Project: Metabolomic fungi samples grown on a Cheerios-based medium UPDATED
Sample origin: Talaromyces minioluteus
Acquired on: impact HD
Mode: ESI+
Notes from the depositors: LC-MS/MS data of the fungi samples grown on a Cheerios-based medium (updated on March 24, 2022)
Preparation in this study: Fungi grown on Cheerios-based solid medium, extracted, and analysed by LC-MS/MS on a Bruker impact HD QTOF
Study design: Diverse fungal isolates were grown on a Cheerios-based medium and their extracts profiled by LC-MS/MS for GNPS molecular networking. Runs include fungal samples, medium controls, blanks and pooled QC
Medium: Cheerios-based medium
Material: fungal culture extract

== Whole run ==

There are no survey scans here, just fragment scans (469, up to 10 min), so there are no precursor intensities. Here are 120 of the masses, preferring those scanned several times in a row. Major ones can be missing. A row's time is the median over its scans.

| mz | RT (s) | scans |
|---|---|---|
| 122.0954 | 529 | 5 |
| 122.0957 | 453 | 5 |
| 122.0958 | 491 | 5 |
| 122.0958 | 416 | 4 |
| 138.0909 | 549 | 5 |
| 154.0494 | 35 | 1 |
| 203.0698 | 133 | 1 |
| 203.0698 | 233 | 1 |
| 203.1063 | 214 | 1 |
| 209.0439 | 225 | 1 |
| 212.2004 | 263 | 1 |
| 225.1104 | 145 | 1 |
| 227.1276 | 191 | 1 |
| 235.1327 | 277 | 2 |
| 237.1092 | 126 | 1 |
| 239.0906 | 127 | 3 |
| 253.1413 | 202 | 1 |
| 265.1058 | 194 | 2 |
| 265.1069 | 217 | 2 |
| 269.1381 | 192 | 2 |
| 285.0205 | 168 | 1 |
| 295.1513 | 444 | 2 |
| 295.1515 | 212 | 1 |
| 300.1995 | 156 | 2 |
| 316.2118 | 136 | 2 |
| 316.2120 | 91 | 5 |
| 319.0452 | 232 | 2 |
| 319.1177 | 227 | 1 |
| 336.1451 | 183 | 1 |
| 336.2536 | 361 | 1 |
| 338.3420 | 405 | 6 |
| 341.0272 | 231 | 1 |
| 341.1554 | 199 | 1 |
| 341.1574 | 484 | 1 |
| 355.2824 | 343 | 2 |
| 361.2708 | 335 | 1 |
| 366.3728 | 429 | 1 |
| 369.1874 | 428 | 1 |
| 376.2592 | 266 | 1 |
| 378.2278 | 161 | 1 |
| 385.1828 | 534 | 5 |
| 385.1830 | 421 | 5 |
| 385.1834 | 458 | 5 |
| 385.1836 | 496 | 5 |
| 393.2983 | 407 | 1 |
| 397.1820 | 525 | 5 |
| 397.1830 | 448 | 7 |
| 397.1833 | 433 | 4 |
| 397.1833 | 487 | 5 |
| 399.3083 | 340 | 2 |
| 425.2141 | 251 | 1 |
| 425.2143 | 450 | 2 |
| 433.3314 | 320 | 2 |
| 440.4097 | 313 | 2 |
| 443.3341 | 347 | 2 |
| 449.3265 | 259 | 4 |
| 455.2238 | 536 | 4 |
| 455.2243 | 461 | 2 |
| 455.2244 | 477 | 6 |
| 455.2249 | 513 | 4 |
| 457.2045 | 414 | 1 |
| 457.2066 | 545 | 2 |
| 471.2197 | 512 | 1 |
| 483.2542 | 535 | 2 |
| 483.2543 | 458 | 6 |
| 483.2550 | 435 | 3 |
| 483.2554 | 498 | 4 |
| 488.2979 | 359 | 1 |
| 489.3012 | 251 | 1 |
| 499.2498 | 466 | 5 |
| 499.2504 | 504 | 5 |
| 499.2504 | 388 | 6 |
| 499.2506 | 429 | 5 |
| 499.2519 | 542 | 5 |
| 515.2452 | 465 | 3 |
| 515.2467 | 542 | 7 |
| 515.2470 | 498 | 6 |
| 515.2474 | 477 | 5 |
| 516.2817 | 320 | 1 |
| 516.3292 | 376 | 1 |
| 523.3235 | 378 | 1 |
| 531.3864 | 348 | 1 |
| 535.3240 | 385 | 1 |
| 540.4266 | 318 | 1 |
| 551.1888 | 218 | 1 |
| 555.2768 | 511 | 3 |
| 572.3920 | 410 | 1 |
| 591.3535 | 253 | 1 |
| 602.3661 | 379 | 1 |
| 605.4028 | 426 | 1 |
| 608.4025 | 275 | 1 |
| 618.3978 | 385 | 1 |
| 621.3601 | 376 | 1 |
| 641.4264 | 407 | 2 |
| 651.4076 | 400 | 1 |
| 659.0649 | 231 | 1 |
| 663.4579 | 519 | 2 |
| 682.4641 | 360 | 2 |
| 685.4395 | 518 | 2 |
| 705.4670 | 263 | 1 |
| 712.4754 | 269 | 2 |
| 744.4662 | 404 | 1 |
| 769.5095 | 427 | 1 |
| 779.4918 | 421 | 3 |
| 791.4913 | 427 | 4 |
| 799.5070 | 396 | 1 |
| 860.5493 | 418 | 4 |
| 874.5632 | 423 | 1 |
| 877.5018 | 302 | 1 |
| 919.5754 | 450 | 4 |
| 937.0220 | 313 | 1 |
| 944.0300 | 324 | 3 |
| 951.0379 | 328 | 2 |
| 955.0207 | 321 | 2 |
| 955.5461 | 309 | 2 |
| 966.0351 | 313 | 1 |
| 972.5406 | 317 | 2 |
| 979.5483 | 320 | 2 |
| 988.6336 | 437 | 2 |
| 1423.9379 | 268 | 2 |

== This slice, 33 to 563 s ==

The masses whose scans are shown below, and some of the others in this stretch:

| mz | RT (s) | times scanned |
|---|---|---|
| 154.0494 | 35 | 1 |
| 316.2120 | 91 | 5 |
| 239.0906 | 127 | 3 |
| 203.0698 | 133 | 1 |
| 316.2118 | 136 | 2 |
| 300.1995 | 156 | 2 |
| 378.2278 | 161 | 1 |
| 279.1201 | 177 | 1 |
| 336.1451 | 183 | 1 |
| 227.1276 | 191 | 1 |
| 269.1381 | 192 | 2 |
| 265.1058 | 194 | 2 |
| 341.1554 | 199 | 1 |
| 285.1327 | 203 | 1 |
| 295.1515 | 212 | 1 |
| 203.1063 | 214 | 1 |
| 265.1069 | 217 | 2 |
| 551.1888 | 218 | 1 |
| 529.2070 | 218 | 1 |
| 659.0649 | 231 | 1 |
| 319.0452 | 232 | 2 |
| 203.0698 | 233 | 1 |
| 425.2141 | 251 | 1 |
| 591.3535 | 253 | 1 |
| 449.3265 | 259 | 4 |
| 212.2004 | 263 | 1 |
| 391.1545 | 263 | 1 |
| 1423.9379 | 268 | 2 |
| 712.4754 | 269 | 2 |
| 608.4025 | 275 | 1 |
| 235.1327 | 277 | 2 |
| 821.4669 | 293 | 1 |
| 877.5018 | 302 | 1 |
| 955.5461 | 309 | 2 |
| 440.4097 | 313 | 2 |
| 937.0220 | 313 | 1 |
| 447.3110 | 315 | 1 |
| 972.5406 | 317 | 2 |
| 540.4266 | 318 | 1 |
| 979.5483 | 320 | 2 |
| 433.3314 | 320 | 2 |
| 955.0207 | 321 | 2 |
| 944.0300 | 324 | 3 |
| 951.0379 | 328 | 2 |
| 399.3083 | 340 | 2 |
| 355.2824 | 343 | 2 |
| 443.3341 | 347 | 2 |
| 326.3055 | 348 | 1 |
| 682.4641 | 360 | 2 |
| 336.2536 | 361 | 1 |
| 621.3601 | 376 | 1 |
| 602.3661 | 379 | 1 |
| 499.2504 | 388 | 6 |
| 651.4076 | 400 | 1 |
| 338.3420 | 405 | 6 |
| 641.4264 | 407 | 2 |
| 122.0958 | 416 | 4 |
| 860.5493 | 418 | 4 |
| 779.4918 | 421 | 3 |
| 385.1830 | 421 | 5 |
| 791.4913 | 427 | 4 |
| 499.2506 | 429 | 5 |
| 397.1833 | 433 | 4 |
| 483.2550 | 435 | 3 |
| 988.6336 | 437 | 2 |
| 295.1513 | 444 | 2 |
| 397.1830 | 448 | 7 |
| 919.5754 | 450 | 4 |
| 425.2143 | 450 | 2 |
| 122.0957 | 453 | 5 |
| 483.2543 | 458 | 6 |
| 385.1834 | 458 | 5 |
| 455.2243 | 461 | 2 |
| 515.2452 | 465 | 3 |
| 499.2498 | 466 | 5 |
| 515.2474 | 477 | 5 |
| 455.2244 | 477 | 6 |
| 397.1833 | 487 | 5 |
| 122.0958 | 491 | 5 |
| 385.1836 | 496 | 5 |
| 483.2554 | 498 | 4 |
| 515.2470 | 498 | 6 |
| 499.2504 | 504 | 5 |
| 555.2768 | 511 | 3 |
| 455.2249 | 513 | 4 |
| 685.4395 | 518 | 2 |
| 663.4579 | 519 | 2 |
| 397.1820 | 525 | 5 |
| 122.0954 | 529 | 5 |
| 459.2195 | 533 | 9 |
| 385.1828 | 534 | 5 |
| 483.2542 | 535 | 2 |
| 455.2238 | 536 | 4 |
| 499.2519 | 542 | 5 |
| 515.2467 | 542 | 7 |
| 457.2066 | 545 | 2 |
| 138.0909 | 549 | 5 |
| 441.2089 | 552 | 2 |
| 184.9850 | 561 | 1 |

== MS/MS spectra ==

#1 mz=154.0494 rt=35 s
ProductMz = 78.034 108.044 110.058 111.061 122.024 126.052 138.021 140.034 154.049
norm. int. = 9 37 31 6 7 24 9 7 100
Composition C7H8NO3+; not identified further. A better scan would help confirm this.

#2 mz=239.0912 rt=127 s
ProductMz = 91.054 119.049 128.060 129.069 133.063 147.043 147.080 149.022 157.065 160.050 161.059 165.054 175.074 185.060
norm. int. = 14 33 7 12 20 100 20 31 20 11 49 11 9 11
Likely formula C12H14O5 ([M+H]+, ion C12H15O5+). Confidence 0.96.
Fragment ions:
- m/z 185.060 C12H9O2+ (3 H2O lost)
- m/z 175.074 C11H11O2+ (CH2O2 + H2O lost)
- m/z 165.054 C9H9O3+ (C3H6O2 lost)
- m/z 161.059 C10H9O2+ (C2H6O3 lost)
- m/z 160.050 C10H8O2+•
- m/z 157.065 C11H9O+
- m/z 147.080 C10H11O+ (C2H4O4 lost)
- m/z 147.043 C9H7O2+ (C3H8O3 lost)
- m/z 133.063 C9H9O+ (C3H6O4 lost)
- m/z 129.069 C10H9+ (C2H6O5 lost)
- m/z 119.049 C8H7O+ (C4H8O4 lost)
- m/z 91.054 C7H7+ (C5H8O5 lost)

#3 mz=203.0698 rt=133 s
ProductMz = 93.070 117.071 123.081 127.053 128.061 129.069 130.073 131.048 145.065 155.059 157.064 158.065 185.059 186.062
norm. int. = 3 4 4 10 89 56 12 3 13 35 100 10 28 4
Likely formula C12H10O3 ([M+H]+, ion C12H11O3+). Confidence 0.91. Class: Benzene and substituted derivatives.
Fragment ions:
- m/z 185.059 C12H9O2+ (H2O lost)
- m/z 157.064 C11H9O+ (CH2O2 lost)
- m/z 145.065 C10H9O+ (C2H2O2 lost)
- m/z 129.069 C10H9+ (C2H2O3 lost)
- m/z 128.061 C10H8+•
- m/z 127.053 C10H7+ (C2H4O3 lost)
- m/z 117.071 C9H9+ (C3H2O3 lost)
Ranked candidates for C12H10O3 [M+H]+:
- 2-Naphthoxyacetic acid, O=C(O)COc1ccc2ccccc2c1 0.48
- 3-(2-hydroxyethyl)naphthalene-1,2-dione, O=C1C(=O)c2ccccc2C=C1CCO 0.04
- 5-[2-(hydroxymethyl)phenyl]furan-2-carbaldehyde, O=Cc1ccc(-c2ccccc2CO)o1 0.03
- other 0.45

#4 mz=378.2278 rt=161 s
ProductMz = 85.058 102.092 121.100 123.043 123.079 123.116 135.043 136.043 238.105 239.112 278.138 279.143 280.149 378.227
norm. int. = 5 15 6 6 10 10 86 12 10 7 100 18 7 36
Likely formula C21H31NO5 ([M+H]+, ion C21H32NO5+). Confidence 0.94.
Fragment ions:
- m/z 378.227 C21H32NO5+ precursor
- m/z 278.138 C15H20NO4+ (C6H12O lost)
- m/z 238.105 C12H16NO4+ (C9H16O lost)
- m/z 135.043 C8H7O2+
- m/z 123.116 C9H15+
- m/z 123.079 C8H11O+
- m/z 121.100 C9H13+
- m/z 102.092 C5H12NO+

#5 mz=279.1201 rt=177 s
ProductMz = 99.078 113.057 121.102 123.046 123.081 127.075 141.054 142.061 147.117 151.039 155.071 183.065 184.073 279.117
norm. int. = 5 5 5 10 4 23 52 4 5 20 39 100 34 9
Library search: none. No formula scored well.

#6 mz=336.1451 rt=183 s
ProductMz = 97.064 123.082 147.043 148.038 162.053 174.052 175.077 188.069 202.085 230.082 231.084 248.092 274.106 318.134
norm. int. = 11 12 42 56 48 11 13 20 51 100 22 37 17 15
Likely formula C17H21NO6 ([M+H]+, ion C17H22NO6+). Confidence 0.85.
Fragment ions:
- m/z 318.134 C17H20NO5+ (H2O lost)
- m/z 274.106 C15H16NO4+ (C2H6O2 lost)
- m/z 248.092 C13H14NO4+ (C4H8O2 lost)
- m/z 230.082 C13H12NO3+ (C4H10O3 lost)
- m/z 202.085 C12H12NO2+ (C5H10O4 lost)
- m/z 188.069 C11H10NO2+ (C6H12O4 lost)
- m/z 162.053 C9H8NO2+ (C8H14O4 lost)
- m/z 148.038 C8H6NO2+ (C9H16O4 lost)
- m/z 147.043 C9H7O2+ (C8H15NO4 lost)
- m/z 97.064 C6H9O+

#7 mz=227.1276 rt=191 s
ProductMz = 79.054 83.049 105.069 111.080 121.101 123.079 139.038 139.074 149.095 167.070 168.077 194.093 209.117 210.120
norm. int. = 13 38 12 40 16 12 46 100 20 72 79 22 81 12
Likely formula C12H18O4 ([M+H]+, ion C12H19O4+). Confidence 0.94.
Fragment ions:
- m/z 209.117 C12H17O3+ (H2O lost)
- m/z 194.093 C11H14O3+•
- m/z 168.077 C9H12O3+•
- m/z 167.070 C9H11O3+ (C3H8O lost)
- m/z 149.095 C10H13O+ (C2H6O3 lost)
- m/z 139.074 C8H11O2+ (C4H8O2 lost)
- m/z 139.038 C7H7O3+ (C5H12O lost)
- m/z 121.101 C9H13+ (C3H6O4 lost)
- m/z 111.080 C7H11O+ (C5H8O3 lost)
- m/z 105.069 C8H9+ (C4H10O4 lost)
- m/z 83.049 C5H7O+ (C7H12O3 lost)
- m/z 79.054 C6H7+ (C6H12O4 lost)
Ranked candidates for C12H18O4 [M+H]+:
- Scopupyrone, COc1cc(C(C)CC(C)O)oc(=O)c1C 0.30
- other 0.70

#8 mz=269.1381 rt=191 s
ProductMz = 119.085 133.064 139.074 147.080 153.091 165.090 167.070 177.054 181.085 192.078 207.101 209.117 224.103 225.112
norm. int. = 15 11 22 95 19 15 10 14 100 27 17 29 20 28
Composition C14H21O5+; not identified further. Confidence 0.97.
Fragment ions:
- m/z 225.112 C12H17O4+ (C2H4O lost)
- m/z 224.103 C12H16O4+•
- m/z 209.117 C12H17O3+ (C2H4O2 lost)
- m/z 207.101 C12H15O3+ (C2H6O2 lost)
- m/z 192.078 C11H12O3+•
- m/z 167.070 C9H11O3+ (C5H10O2 lost)
- m/z 165.090 C10H13O2+ (C4H8O3 lost)
- m/z 153.091 C9H13O2+ (C5H8O3 lost)
- m/z 147.080 C10H11O+ (C4H10O4 lost)
- m/z 139.074 C8H11O2+ (C6H10O3 lost)
- m/z 133.064 C9H9O+ (C5H12O4 lost)
- m/z 119.085 C9H11+ (C5H10O5 lost)

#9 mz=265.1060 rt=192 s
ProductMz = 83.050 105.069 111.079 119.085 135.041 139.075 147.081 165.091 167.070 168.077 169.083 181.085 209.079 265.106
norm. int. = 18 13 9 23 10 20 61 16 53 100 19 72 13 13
Likely formula C14H16O5 ([M+H]+, ion C14H17O5+). A better scan would help confirm this. Confidence 0.70.
Fragment ions:
- m/z 265.106 C14H17O5+ precursor
- m/z 168.077 C9H12O3+•
- m/z 167.070 C9H11O3+ (C5H6O2 lost)
- m/z 165.091 C10H13O2+ (C4H4O3 lost)
- m/z 147.081 C10H11O+ (C4H6O4 lost)
- m/z 139.075 C8H11O2+ (C6H6O3 lost)
- m/z 119.085 C9H11+ (C5H6O5 lost)
- m/z 111.079 C7H11O+ (C7H6O4 lost)
- m/z 105.069 C8H9+ (C6H8O5 lost)
- m/z 83.050 C5H7O+ (C9H10O4 lost)

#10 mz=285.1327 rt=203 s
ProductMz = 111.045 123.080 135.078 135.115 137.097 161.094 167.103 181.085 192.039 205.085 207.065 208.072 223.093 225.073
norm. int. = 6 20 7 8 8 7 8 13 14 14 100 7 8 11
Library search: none. No formula scored well. Losses from the precursor: C6H10O5 to 123.080. Small ions: 137.097 C9H13O+, 111.045 C6H7O2+.

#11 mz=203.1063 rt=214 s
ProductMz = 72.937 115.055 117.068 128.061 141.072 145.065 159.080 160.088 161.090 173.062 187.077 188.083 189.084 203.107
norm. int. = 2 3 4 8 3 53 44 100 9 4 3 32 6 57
Composition C13H15O2+; not identified further. Confidence 1.00.
Fragment ions:
- m/z 203.107 C13H15O2+ precursor
- m/z 188.083 C12H12O2+•
- m/z 160.088 C11H12O+•
- m/z 159.080 C11H11O+ (C2H4O lost)
- m/z 145.065 C10H9O+ (C3H6O lost)

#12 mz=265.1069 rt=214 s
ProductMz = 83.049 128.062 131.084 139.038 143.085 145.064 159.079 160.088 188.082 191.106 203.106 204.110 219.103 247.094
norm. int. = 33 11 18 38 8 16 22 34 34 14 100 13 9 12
Composition C14H17O5+; not identified further. Confidence 1.00.
Fragment ions:
- m/z 247.094 C14H15O4+ (H2O lost)
- m/z 219.103 C13H15O3+ (CH2O2 lost)
- m/z 203.106 C13H15O2+ (CH2O3 lost)
- m/z 191.106 C12H15O2+ (C2H2O3 lost)
- m/z 188.082 C12H12O2+•
- m/z 160.088 C11H12O+•
- m/z 159.079 C11H11O+ (C3H6O4 lost)
- m/z 145.064 C10H9O+ (C4H8O4 lost)
- m/z 143.085 C11H11+ (C3H6O5 lost)
- m/z 139.038 C7H7O3+ (C7H10O2 lost)
- m/z 131.084 C10H11+ (C4H6O5 lost)
- m/z 128.062 C10H8+•
- m/z 83.049 C5H7O+ (C9H10O4 lost)

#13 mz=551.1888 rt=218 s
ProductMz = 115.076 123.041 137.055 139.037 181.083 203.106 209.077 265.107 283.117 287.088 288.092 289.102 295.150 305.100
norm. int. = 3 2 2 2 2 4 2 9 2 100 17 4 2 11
Composition C28H32NaO10+; not identified further. Confidence 0.96.
Fragment ions:
- m/z 287.088 C14H16NaO5+
- m/z 265.107 C14H17O5+
- m/z 203.106 C13H15O2+

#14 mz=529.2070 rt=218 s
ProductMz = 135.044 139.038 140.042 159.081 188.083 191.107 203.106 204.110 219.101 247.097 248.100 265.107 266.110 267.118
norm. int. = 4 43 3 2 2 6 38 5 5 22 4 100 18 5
Composition C28H33O10+; not identified further. Confidence 0.99.
Fragment ions:
- m/z 267.118 C21H15+
- m/z 265.107 C14H17O5+
- m/z 247.097 C14H15O4+
- m/z 219.101 C13H15O3+
- m/z 203.106 C13H15O2+
- m/z 191.107 C12H15O2+
- m/z 139.038 C7H7O3+

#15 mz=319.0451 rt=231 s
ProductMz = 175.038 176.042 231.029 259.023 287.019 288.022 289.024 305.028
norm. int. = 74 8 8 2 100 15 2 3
[M+H]+ of C15H10O8; best candidate, uncertain: Lateropyrone, COC(=O)c1oc(=O)c2c(O)c3c(=O)cc(C)oc3cc2c1O. Confidence 0.61.
Fragment ions:
- m/z 231.029 C12H7O5+ (C3H4O3 lost)
- m/z 175.038 C10H7O3+ (C5H4O5 lost)
Ranked candidates for C15H10O8 [M+H]+:
- Lateropyrone, COC(=O)c1oc(=O)c2c(O)c3c(=O)cc(C)oc3cc2c1O 0.61
- COC(=O)c1c(C)c2c(=O)cc(O)c3c(O)oc(O)c(c1=O)c32 0.25
- other 0.14

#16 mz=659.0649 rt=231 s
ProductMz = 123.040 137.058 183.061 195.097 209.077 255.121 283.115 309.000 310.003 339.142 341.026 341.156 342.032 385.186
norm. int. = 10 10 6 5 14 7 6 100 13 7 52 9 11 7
Elutes with scan 15, and the two masses fit one molecule, C15H10O8, as [M+H]+ there and [2M+Na]+ here. [2M+Na]+ of C15H10O8; best candidate, uncertain: Lateropyrone, COC(=O)c1oc(=O)c2c(O)c3c(=O)cc(C)oc3cc2c1O. Confidence 0.56. Class: Benzopyrans. Another ion of the same compound would help confirm this.

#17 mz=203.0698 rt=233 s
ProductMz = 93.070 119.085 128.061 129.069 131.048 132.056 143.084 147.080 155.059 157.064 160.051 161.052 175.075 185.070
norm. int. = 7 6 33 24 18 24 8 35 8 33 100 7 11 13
Ion formula probably C12H11O3+. Another ion of the same compound would help confirm this. Confidence 0.88.
Fragment ions:
- m/z 175.075 C11H11O2+ (CO lost)
- m/z 160.051 C10H8O2+•
- m/z 157.064 C11H9O+ (CH2O2 lost)
- m/z 147.080 C10H11O+ (C2O2 lost)
- m/z 132.056 C9H8O+•
- m/z 129.069 C10H9+ (C2H2O3 lost)
- m/z 128.061 C10H8+•
- m/z 119.085 C9H11+ (C3O3 lost)

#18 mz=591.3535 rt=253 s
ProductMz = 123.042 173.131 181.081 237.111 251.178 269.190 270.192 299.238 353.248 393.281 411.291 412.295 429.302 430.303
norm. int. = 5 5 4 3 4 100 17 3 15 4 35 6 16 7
Likely formula C33H50O9 ([M+H]+, ion C33H51O9+). Confidence 0.73. Class: Steroids and steroid derivatives.
Fragment ions:
- m/z 429.302 C27H41O4+ (C6H10O5 lost)
- m/z 411.291 C27H39O3+ (C6H12O6 lost)
- m/z 353.248 C24H33O2+
- m/z 269.190 C19H25O+
- m/z 173.131 C13H17+

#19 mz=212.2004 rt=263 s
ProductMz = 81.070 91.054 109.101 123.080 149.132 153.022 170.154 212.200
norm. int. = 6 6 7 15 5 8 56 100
Likely formula C13H25NO ([M+H]+, ion C13H26NO+). Confidence 0.96.
Fragment ions:
- m/z 212.200 C13H26NO+ precursor
- m/z 170.154 C10H20NO+ (C3H6 lost)
- m/z 149.132 C11H17+
- m/z 109.101 C8H13+ (C5H13NO lost)
- m/z 91.054 C7H7+
- m/z 81.070 C6H9+ (C7H17NO lost)
Ranked candidates for C13H25NO [M+H]+:
- N-Ethyl-4-menthane-3-carboxamide, CCNC(=O)C1CC(C)CCC1C(C)C 0.35
- other 0.65

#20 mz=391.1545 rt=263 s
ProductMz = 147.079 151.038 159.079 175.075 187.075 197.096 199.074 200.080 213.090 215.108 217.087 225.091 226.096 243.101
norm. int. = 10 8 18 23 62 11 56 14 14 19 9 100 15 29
Likely formula C24H22O5 ([M+H]+, ion C24H23O5+). Confidence 0.81.
Fragment ions:
- m/z 243.101 C15H15O3+ (C9H8O2 lost)
- m/z 225.091 C15H13O2+ (C9H10O3 lost)
- m/z 215.108 C14H15O2+ (C10H8O3 lost)
- m/z 213.090 C14H13O2+ (C10H10O3 lost)
- m/z 199.074 C13H11O2+ (C11H12O3 lost)
- m/z 197.096 C14H13O+ (C10H10O4 lost)
- m/z 187.075 C12H11O2+
- m/z 175.075 C11H11O2+
- m/z 159.079 C11H11O+
- m/z 151.038 C8H7O3+
- m/z 147.079 C10H11O+

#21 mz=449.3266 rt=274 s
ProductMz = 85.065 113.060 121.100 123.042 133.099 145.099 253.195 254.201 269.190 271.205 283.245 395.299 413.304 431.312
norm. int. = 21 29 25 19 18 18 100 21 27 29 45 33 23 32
Ion formula probably C27H45O5+.

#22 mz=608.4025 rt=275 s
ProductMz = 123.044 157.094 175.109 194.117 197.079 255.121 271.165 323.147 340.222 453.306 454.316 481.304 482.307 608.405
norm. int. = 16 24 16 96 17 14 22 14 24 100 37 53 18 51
Likely formula C31H53N5O7 ([M+H]+, ion C31H54N5O7+). Confidence 0.74. Class: Peptidomimetics.
Fragment ions:
- m/z 608.405 C31H54N5O7+ precursor
- m/z 454.316 C25H44NO6+ (C6H10N4O lost)
- m/z 453.306 C23H41N4O5+ (C8H13NO2 lost)
- m/z 340.222 C17H30N3O4+
- m/z 271.165 C13H23N2O4+
- m/z 194.117 C11H16NO2+
- m/z 175.109 C7H15N2O3+
Ranked candidates for C31H53N5O7 [M+H]+:
- CCC(C)C1N=C(O)C2CCCN2C(=O)C(CC(C)C)OC(=O)CCN=C(O)C(C)N(C)C(=O)C(C(C)CC)N(C)C1=O 0.16
- CCC(C)C1NC(=O)C2CCCN2C(=O)C(C(C)CC)OC(=O)CCNC(=O)C(C)N(C)C(=O)C(C(C)CC)N(C)C1=O 0.09
- other 0.75

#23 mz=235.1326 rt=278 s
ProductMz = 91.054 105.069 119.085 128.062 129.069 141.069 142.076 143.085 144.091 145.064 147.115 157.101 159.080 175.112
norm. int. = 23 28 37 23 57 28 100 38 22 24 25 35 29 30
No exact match. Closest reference: Aerugidiol, CC1=CC(=O)C(=C(C)C)CC2C(C)(O)CCC12O ([M+H-H2O]+ 233.1536), shifted by +1.9793 (+O -CH2). Ion formula C14H19O3+. The formula is firmer than the structure.
Fragment ions:
- m/z 175.112 C12H15O+ (C2H4O2 lost)
- m/z 159.080 C11H11O+ (C3H8O2 lost)
- m/z 157.101 C12H13+ (C2H6O3 lost)
- m/z 145.064 C10H9O+ (C4H10O2 lost)
- m/z 143.085 C11H11+ (C3H8O3 lost)
- m/z 142.076 C11H10+•
- m/z 141.069 C11H9+
- m/z 129.069 C10H9+ (C4H10O3 lost)
- m/z 128.062 C10H8+•
- m/z 119.085 C9H11+ (C5H8O3 lost)
- m/z 105.069 C8H9+ (C6H10O3 lost)
- m/z 91.054 C7H7+ (C7H12O3 lost)

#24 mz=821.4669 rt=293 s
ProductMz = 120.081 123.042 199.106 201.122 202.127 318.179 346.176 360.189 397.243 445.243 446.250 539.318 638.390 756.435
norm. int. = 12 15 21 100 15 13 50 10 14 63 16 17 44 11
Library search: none. No formula scored well. Small ions: 120.081 C8H10N+.

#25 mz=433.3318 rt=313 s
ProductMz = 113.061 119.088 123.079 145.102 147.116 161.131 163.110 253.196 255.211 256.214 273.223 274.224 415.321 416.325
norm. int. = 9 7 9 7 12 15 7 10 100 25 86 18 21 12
Likely formula C27H44O4 ([M+H]+, ion C27H45O4+). Confidence 0.95.
Fragment ions:
- m/z 416.325 C27H44O3+•
- m/z 415.321 C27H43O3+ (H2O lost)
- m/z 273.223 C19H29O+ (C8H16O3 lost)
- m/z 255.211 C19H27+ (C8H18O4 lost)
- m/z 147.116 C11H15+
- m/z 145.102 C11H13+
- m/z 113.061 C6H9O2+

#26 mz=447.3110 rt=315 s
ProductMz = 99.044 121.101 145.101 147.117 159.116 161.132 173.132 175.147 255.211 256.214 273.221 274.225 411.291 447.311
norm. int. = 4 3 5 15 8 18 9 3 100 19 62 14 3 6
Likely formula C27H42O5 ([M+H]+, ion C27H43O5+). Confidence 0.97. Class: Steroids and steroid derivatives.
Fragment ions:
- m/z 447.311 C27H43O5+ precursor
- m/z 273.221 C19H29O+ (C8H14O4 lost)
- m/z 255.211 C19H27+ (C8H16O5 lost)
- m/z 173.132 C13H17+
- m/z 161.132 C12H17+
- m/z 159.116 C12H15+
- m/z 147.117 C11H15+
- m/z 145.101 C11H13+

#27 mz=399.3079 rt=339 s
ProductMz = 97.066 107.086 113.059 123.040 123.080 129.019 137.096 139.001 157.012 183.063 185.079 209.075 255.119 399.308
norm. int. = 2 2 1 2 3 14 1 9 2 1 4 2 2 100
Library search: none. No formula scored well. Small ions: 107.086 C8H11+.

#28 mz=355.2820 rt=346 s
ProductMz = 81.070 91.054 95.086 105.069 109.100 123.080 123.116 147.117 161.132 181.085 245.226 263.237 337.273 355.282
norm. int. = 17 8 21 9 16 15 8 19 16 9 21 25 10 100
C21H38O4, [M+H]+: MG 18:2 or an isomer (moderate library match). Belongs to monoacylglycerol.
Fragment ions:
- m/z 355.282 C21H39O4+ precursor
- m/z 337.273 C21H37O3+ (H2O lost)
- m/z 263.237 C18H31O+ (C3H8O3 lost)
- m/z 245.226 C18H29+
- m/z 161.132 C12H17+
- m/z 147.117 C11H15+
- m/z 123.116 C9H15+
- m/z 109.100 C8H13+
- m/z 105.069 C8H9+
- m/z 95.086 C7H11+
- m/z 91.054 C7H7+
- m/z 81.070 C6H9+

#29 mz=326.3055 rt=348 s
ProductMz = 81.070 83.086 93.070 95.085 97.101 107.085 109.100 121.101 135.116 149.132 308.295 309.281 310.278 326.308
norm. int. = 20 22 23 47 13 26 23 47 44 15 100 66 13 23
A weak lead: NAE 18:1, C20H39NO2, [M+H]+. Confidence 0.51.
Fragment ions:
- m/z 326.308 C20H40NO2+ precursor
- m/z 308.295 C20H38NO+ (H2O lost)
- m/z 149.132 C11H17+
- m/z 135.116 C10H15+
- m/z 121.101 C9H13+
- m/z 109.100 C8H13+
- m/z 107.085 C8H11+
- m/z 97.101 C7H13+
- m/z 95.085 C7H11+
- m/z 93.070 C7H9+
- m/z 83.086 C6H11+
- m/z 81.070 C6H9+

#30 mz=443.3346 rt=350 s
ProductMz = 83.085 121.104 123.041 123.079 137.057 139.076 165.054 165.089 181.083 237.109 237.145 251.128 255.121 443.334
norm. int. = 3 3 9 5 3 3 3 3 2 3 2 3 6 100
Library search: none. No formula scored well. Small ions: 83.085 C6H11+.

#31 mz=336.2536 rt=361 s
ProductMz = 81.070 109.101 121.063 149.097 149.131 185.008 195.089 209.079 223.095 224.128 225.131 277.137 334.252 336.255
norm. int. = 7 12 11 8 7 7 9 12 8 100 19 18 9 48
Composition C20H34NO3+; not identified further. Confidence 1.00.
Fragment ions:
- m/z 336.255 C20H34NO3+ precursor
- m/z 224.128 C12H18NO3+ (C8H16 lost)
- m/z 149.131 C11H17+ (C9H17NO3 lost)
- m/z 109.101 C8H13+
- m/z 81.070 C6H9+

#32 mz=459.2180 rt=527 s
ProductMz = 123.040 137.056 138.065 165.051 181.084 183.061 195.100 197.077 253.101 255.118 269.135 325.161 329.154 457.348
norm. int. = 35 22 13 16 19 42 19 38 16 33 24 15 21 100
Likely magnesium adduct ion: MgC16H38N3O8Cl+. Confidence 0.85.

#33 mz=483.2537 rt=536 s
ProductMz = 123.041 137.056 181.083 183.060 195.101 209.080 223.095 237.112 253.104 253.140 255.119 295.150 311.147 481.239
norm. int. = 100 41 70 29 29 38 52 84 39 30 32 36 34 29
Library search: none. No formula scored well.

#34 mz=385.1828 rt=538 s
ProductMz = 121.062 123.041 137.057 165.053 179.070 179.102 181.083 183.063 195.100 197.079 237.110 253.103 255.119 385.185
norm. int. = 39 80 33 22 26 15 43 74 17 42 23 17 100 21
Ion formula probably C17H30NaO8+. Confidence 0.60.
Fragment ions:
- m/z 385.185 C17H30NaO8+ precursor
- m/z 253.103 C11H18NaO5+ (C6H12O3 lost)
- m/z 183.063 C7H12NaO4+
- m/z 179.070 C10H11O3+
- m/z 165.053 C7H10NaO3+
- m/z 121.062 C6H10NaO+

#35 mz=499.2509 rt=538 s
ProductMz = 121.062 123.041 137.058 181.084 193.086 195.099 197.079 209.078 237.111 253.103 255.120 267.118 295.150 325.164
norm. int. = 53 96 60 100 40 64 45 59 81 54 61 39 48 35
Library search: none. Ranked ion formulas (unconfirmed): C23H40NaO10+, score 0.16.

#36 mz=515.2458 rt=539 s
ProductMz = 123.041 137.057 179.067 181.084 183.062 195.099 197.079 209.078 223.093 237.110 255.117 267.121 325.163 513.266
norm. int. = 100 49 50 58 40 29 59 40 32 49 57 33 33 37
Ion formula probably C23H40NaO11+. A better scan would help confirm this. Confidence 0.71.
Fragment ions:
- m/z 223.093 C10H16NaO4+
- m/z 197.079 C8H14NaO4+
- m/z 195.099 C9H16NaO3+
- m/z 183.062 C7H12NaO4+
- m/z 179.067 C8H12NaO3+

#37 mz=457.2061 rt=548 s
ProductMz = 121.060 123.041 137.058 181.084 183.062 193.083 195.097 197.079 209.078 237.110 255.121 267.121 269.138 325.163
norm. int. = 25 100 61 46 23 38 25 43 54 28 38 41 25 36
Likely formula C20H34O10 ([M+Na]+, ion C20H34NaO10+). A better scan would help confirm this. Confidence 0.78.
Fragment ions:
- m/z 269.138 C14H21O5+ (C6H13NaO5 lost)
- m/z 195.097 C9H16NaO3+
- m/z 193.083 C9H14NaO3+
- m/z 183.062 C7H12NaO4+

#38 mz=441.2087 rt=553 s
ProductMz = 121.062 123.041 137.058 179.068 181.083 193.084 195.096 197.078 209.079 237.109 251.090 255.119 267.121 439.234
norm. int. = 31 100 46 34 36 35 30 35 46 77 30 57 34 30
Likely formula C20H34O9 ([M+Na]+, ion C20H34NaO9+). A better scan would help confirm this. Confidence 0.74.
Fragment ions:
- m/z 251.090 C11H16NaO5+ (C9H18O4 lost)
- m/z 197.078 C8H14NaO4+
- m/z 179.068 C8H12NaO3+
- m/z 121.062 C6H10NaO+

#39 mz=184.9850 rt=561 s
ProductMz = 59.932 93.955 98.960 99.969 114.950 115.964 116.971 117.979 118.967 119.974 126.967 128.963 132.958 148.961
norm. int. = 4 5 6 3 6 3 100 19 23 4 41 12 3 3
Reads as inorganic or metal-containing ion. Confidence 0.80.

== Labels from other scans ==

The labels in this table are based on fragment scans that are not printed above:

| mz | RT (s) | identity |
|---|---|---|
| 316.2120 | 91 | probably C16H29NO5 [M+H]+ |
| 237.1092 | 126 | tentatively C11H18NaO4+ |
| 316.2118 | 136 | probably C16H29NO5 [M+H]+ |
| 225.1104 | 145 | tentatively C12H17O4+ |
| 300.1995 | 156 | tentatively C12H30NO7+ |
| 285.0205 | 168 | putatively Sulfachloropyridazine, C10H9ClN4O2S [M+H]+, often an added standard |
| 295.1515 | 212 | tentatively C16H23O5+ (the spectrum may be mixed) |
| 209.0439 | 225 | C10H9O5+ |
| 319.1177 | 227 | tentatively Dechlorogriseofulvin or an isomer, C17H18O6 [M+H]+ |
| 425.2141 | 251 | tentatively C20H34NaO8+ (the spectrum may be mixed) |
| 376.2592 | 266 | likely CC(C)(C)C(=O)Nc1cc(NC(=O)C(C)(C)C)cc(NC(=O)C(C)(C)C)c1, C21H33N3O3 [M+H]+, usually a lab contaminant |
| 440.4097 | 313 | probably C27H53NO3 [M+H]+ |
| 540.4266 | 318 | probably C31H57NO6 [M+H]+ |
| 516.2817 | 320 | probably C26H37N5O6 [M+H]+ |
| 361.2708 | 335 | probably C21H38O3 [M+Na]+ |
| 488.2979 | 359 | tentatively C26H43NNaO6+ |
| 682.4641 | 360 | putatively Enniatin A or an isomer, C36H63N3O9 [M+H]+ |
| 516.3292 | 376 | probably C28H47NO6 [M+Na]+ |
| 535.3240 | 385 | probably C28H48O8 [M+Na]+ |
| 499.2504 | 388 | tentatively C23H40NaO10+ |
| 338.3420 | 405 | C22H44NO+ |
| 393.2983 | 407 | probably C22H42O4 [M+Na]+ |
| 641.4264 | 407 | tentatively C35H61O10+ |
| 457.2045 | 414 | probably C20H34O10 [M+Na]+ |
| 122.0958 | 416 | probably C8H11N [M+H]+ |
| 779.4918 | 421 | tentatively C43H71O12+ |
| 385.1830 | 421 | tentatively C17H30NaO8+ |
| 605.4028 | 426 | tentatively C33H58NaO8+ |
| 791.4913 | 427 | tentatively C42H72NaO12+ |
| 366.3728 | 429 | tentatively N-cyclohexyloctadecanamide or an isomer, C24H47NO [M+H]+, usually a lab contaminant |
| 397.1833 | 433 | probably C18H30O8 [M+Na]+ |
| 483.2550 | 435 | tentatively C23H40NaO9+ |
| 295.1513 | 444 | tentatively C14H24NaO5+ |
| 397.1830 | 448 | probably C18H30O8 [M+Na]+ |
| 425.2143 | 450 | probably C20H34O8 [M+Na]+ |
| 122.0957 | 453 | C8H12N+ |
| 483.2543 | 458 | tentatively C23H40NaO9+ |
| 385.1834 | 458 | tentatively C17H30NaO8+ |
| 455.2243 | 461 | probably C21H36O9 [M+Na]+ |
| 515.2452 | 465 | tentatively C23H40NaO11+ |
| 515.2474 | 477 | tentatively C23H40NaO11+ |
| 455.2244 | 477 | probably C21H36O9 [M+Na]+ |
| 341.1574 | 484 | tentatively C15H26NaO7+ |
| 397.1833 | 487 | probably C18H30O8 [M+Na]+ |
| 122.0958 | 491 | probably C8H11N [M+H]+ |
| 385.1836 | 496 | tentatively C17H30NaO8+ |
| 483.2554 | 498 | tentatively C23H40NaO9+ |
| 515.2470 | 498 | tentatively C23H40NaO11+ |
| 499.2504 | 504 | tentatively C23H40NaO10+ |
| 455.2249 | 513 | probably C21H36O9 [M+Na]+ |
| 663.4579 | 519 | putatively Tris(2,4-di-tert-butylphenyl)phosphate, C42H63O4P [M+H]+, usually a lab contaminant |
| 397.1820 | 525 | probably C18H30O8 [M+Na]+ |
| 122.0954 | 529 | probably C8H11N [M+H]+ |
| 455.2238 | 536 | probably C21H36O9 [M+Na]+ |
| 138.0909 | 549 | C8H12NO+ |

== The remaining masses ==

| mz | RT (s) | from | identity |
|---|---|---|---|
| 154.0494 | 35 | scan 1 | probably C7H8NO3+ |
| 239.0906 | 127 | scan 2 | probably C12H14O5 [M+H]+ |
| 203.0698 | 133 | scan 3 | probably C12H10O3 [M+H]+ |
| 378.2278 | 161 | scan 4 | probably C21H31NO5 [M+H]+ |
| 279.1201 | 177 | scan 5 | unlabelled |
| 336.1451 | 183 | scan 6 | probably C17H21NO6 [M+H]+ |
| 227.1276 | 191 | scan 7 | probably C12H18O4 [M+H]+ |
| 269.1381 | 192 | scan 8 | C14H21O5+ |
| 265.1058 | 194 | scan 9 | probably C14H16O5 [M+H]+ |
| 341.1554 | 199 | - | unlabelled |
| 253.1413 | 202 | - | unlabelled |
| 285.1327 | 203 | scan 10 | unlabelled |
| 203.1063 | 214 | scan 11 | C13H15O2+ |
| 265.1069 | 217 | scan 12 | C14H17O5+ |
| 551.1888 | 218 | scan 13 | C28H32NaO10+ |
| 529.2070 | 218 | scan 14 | C28H33O10+ |
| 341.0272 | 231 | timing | probably [M+Na]+ of the molecule that gives 319.0452 (tentatively Lateropyrone) |
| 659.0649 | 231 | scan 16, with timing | probably [2M+Na]+ of the molecule that gives 319.0452 (tentatively Lateropyrone) |
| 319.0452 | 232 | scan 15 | tentatively Lateropyrone, C15H10O8 [M+H]+ |
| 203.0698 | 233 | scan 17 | tentatively C12H11O3+ |
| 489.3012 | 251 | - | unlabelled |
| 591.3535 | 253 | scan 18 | probably C33H50O9 [M+H]+ |
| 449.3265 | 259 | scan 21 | tentatively C27H45O5+ |
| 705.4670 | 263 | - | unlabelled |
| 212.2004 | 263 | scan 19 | probably C13H25NO [M+H]+ |
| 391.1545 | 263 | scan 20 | probably C24H22O5 [M+H]+ |
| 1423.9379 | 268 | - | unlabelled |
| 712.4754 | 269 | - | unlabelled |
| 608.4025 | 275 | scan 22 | probably C31H53N5O7 [M+H]+ |
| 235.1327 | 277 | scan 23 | C14H19O3+ |
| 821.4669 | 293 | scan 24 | unlabelled |
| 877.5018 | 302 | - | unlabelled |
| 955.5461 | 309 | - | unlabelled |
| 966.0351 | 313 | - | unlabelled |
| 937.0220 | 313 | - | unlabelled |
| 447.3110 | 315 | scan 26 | probably C27H42O5 [M+H]+ |
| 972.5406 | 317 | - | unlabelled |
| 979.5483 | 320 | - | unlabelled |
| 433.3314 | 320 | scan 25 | probably C27H44O4 [M+H]+ |
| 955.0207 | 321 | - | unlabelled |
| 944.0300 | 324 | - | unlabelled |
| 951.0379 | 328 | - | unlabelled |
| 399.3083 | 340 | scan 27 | unlabelled |
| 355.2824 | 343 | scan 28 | tentatively MG 18:2 or an isomer, C21H38O4 [M+H]+ |
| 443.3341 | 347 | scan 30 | unlabelled |
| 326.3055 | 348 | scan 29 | tentatively NAE 18:1, C20H39NO2 [M+H]+ |
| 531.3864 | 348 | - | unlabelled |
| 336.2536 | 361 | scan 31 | C20H34NO3+ |
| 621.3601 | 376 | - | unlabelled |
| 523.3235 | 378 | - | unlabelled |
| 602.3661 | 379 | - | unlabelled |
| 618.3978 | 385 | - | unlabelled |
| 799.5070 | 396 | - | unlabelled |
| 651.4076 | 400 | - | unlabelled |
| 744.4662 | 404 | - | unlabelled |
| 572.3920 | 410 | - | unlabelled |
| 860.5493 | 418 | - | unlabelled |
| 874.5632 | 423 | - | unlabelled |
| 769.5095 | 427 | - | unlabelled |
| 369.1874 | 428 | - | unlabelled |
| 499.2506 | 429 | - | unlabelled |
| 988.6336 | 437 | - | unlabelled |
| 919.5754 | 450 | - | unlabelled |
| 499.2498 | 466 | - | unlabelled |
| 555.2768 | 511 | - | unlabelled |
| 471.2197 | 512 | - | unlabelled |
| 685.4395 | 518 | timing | probably [M+Na]+ of the molecule that gives 663.4579 (putatively Tris(2,4-di-tert-butylphenyl)phosphate), usually a lab contaminant |
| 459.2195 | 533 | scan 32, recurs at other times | probably a magnesium adduct ion (perhaps background, or a peak's tail) |
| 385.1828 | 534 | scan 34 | tentatively C17H30NaO8+ |
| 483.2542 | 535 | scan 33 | unlabelled |
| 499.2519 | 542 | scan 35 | unlabelled |
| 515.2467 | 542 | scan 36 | tentatively C23H40NaO11+ |
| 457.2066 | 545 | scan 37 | probably C20H34O10 [M+Na]+ |
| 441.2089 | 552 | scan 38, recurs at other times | probably C20H34O9 [M+Na]+ (perhaps background, or a peak's tail) |
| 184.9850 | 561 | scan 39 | probably an inorganic or metal-containing ion |

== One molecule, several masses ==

- At 232 s, 3 masses probably come from one molecule, tentatively Lateropyrone (C15H10O8): 319.0452 [M+H]+, 341.0272 [M+Na]+ and 659.0649 [2M+Na]+.
- At 519 s, 2 masses probably come from one molecule, putatively Tris(2,4-di-tert-butylphenyl)phosphate (C42H63O4P), usually a lab contaminant: 663.4579 [M+H]+ and 685.4395 [M+Na]+.